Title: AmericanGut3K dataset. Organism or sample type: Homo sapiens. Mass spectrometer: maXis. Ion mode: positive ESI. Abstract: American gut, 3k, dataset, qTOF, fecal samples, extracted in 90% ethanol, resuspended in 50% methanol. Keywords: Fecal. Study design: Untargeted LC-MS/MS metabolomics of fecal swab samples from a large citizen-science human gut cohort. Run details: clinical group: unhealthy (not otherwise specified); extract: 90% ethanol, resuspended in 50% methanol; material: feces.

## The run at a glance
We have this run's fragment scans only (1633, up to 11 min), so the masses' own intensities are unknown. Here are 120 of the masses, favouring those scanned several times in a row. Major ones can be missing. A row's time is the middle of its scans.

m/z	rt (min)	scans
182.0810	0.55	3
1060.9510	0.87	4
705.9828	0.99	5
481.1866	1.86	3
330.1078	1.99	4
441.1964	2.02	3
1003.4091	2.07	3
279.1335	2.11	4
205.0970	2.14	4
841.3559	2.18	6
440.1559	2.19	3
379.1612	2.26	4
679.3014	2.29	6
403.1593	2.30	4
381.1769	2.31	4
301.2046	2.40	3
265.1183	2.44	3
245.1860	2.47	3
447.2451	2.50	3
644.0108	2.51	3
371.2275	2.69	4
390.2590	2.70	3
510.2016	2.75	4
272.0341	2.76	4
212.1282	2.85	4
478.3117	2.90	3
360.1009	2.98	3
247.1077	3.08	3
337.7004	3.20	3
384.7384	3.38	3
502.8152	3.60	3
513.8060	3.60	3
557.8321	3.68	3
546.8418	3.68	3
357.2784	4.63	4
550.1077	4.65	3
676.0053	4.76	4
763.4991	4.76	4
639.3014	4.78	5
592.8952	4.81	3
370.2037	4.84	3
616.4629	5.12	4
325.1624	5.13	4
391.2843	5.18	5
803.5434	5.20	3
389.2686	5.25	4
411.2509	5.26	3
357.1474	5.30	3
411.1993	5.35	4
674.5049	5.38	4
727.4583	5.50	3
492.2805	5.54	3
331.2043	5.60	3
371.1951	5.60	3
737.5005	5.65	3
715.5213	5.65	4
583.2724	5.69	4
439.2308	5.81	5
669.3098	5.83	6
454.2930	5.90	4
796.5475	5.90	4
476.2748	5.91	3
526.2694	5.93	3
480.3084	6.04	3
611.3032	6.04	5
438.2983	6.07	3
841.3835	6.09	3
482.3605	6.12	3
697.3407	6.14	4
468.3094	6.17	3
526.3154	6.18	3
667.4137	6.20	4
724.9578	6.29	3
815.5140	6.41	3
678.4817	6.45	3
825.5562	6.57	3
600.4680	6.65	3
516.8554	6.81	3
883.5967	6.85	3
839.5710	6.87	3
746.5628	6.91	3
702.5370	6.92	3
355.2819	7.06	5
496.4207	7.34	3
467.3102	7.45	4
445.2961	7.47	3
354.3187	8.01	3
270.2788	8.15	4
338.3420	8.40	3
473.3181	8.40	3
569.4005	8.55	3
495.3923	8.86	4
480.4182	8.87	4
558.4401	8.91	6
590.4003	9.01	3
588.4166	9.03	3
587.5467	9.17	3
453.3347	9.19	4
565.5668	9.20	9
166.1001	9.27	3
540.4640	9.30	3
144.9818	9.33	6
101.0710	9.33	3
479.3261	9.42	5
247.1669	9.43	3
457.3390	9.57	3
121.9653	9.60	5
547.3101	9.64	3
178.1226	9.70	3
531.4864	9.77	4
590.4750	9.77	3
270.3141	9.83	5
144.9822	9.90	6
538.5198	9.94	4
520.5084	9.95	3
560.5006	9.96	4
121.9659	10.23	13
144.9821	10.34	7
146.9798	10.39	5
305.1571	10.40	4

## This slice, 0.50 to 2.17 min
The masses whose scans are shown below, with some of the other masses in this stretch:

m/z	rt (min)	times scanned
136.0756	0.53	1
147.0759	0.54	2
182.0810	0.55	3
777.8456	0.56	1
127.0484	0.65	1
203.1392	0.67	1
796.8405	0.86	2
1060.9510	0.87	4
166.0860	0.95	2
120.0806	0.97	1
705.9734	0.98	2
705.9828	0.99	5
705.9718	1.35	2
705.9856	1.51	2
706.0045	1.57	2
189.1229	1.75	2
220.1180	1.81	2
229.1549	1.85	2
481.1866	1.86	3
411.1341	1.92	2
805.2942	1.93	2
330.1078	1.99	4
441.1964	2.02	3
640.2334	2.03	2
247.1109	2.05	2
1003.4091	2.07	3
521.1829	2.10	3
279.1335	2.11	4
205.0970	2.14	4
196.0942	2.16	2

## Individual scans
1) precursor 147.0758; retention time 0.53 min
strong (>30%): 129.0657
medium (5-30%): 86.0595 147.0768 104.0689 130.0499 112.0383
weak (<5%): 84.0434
[M+H]+ of C5H10N2O3, probably beta-Ureidoisobutyric acid, CC(CNC(N)=O)C(=O)O. Likely class: Carboxylic acids and derivatives.
Possible structures for C5H10N2O3 [M+H]+ (probability):
81% beta-Ureidoisobutyric acid, CC(CNC(N)=O)C(=O)O
19% something else
Assigned peaks:
m/z 147.0768 precursor
m/z 130.0499 C5H8NO3+ (loss of NH3)
m/z 129.0657 C5H9N2O2+ (loss of H2O)
m/z 112.0383 C5H6NO2+ (loss of H2O + NH3)
m/z 86.0595 C4H8NO+ (loss of CH3NO2)
m/z 84.0434 C4H6NO+ (loss of CH5NO2)

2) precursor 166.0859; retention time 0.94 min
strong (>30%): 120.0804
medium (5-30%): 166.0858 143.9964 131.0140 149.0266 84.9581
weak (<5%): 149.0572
[M+H]+ of C9H11NO2, probably Phenylalanine, NC(Cc1ccccc1)C(=O)O. This scan alone may not settle the call.
Possible structures for C9H11NO2 [M+H]+ (probability):
84% Phenylalanine, NC(Cc1ccccc1)C(=O)O
16% something else
Assigned peaks:
m/z 166.0858 precursor
m/z 120.0804 C8H10N+ phenylalanine immonium

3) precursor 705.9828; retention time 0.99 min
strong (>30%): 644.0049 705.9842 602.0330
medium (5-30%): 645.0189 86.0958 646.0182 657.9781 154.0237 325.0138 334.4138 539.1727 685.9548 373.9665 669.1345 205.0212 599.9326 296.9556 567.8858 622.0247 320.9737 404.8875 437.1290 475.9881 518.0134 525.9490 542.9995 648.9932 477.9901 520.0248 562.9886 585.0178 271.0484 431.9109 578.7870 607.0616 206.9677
Losses from the precursor: CH4S to 657.9781. Low-mass fragments fit 86.0958 C5H12N+. Often a marker: 86.0958 (leucine or isoleucine immonium); isomers are possible. No formula scored well. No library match.

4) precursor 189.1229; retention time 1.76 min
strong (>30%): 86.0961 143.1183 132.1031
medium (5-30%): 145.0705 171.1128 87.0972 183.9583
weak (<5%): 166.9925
Ion formula C8H17N2O3+; adduct and structure open. This scan alone may not settle the call.

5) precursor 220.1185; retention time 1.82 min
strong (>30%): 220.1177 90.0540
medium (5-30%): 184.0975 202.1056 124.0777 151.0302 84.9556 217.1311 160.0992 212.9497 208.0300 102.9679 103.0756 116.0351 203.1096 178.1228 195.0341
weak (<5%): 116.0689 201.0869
Ion formula C9H18NO5+; adduct and structure open. This scan alone may not settle the call.

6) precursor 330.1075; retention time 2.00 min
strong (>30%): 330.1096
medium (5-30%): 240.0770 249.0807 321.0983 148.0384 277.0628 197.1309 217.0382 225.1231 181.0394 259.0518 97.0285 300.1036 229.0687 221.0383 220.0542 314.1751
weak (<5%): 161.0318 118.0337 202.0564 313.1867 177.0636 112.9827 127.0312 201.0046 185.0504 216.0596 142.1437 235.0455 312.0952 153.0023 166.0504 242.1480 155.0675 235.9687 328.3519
Losses from the precursor: H2O to 312.0952. Low-mass fragments fit 97.0285 C5H5O2+. No formula scored well. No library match.

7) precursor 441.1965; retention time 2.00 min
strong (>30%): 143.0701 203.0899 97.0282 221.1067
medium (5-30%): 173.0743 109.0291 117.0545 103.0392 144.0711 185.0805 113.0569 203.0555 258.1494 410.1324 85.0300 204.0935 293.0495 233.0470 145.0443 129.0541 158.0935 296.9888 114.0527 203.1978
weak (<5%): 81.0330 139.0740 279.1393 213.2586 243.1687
Best ion formula, uncertain: C18H33O12+.
Assigned peaks:
m/z 203.0899 C9H15O5+
m/z 185.0805 C9H13O4+
m/z 143.0701 C7H11O3+
m/z 139.0740 C8H11O2+
m/z 129.0541 C6H9O3+
m/z 117.0545 C5H9O3+
m/z 103.0392 C4H7O3+
m/z 97.0282 C5H5O2+
m/z 81.0330 C5H5O+

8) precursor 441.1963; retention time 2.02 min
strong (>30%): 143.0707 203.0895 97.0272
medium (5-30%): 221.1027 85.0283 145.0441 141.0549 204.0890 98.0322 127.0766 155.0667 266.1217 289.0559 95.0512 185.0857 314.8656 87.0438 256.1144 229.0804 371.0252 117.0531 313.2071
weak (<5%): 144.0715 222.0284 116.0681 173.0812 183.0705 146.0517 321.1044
Best ion formula, uncertain: C18H33O12+. This scan alone may not settle the call.

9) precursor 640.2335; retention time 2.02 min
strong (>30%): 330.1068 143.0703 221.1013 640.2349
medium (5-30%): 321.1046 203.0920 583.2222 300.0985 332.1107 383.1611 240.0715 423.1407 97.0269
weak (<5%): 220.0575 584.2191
Low-mass fragments fit 143.0703 C7H11O3+. No formula scored well. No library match.

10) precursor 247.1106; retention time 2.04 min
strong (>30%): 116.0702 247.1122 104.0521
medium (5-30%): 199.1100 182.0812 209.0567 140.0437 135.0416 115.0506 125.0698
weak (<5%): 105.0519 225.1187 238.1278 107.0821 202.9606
Formula candidates: C10H19N2O3S+ 0.57. Top candidate: [M+H]+ of C10H18N2O3S. Assuming C10H19N2O3S+: fragments: 182.0812 C9H12NO3+, 125.0698 C6H9N2O+, 116.0702 C5H10NO2+, 115.0506 C4H7N2O2+, 104.0521 C4H10NS+. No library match.

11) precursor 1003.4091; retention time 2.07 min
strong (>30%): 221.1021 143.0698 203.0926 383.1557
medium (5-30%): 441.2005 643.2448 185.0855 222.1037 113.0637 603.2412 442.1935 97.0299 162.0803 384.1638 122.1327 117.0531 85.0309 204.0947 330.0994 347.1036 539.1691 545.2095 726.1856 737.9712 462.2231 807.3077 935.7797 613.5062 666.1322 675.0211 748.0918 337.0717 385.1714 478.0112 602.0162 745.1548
Low-mass fragments fit 143.0698 C7H11O3+. No formula scored well. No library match.

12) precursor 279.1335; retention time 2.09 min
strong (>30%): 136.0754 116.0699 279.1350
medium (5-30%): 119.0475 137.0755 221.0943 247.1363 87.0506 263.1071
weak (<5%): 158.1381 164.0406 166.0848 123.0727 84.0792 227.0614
[M+H]+ of C14H18N2O4; a weak lead is tyrosyl-proline, NC(Cc1ccc(O)cc1)C(=O)N1CCCC1C(=O)O or something close to it. Likely class: Carboxylic acids and derivatives.
Possible structures for C14H18N2O4 [M+H]+ (probability):
44% tyrosyl-proline, NC(Cc1ccc(O)cc1)C(=O)N1CCCC1C(=O)O
56% something else
Assigned peaks:
m/z 279.1350 precursor
m/z 166.0848 C9H12NO2+
m/z 136.0754 C8H10NO+
m/z 116.0699 C5H10NO2+

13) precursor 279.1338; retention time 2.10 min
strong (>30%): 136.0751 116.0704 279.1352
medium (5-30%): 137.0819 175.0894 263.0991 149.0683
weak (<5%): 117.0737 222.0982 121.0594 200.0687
Formula candidates: C14H19N2O4+ 0.51. Top candidate: [M+H]+ of C14H18N2O4. Assuming C14H19N2O4+: fragments: 136.0751 C8H10NO+, 121.0594 C3H9N2O3+, 116.0704 C5H10NO2+. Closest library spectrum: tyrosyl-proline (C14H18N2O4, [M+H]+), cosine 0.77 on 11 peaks; too weak to name it.

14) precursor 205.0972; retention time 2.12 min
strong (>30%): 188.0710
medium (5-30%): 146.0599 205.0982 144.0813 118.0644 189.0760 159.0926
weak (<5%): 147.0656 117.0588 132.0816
Ion formula C11H13N2O2+; adduct and structure open. This scan alone may not settle the call.

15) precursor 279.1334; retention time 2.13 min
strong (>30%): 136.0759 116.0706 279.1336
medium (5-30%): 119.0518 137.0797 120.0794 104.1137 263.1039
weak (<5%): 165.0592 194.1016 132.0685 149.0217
[M+H]+ of C14H18N2O4; a weak lead is tyrosyl-proline, NC(Cc1ccc(O)cc1)C(=O)N1CCCC1C(=O)O or something close to it. Likely class: Carboxylic acids and derivatives. This scan alone may not settle the call.
Possible structures for C14H18N2O4 [M+H]+ (probability):
35% tyrosyl-proline, NC(Cc1ccc(O)cc1)C(=O)N1CCCC1C(=O)O
65% something else
Assigned peaks:
m/z 279.1336 precursor
m/z 136.0759 C8H10NO+
m/z 120.0794 C8H10N+
m/z 116.0706 C5H10NO2+

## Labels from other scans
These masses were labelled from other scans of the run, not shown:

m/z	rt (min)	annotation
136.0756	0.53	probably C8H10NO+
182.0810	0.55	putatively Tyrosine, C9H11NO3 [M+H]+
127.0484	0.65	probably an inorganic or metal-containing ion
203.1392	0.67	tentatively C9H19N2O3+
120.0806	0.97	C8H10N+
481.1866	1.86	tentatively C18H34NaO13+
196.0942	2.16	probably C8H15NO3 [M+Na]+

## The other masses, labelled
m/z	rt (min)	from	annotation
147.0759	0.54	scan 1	likely beta-Ureidoisobutyric acid, C5H10N2O3 [M+H]+
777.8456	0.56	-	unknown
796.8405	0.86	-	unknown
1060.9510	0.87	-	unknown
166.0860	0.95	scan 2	likely Phenylalanine, C9H11NO2 [M+H]+
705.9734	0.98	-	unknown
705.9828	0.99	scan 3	unknown
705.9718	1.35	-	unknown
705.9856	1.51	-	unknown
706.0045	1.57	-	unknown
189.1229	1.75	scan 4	probably C8H17N2O3+
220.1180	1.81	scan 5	probably C9H18NO5+
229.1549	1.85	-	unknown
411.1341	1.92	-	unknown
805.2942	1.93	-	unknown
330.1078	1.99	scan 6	unknown
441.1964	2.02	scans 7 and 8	tentatively C18H33O12+
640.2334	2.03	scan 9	unknown
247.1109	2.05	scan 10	unknown
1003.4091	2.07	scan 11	unknown
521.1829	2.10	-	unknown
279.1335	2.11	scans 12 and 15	tentatively tyrosyl-proline or an isomer, C14H18N2O4 [M+H]+
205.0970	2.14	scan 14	probably C11H13N2O2+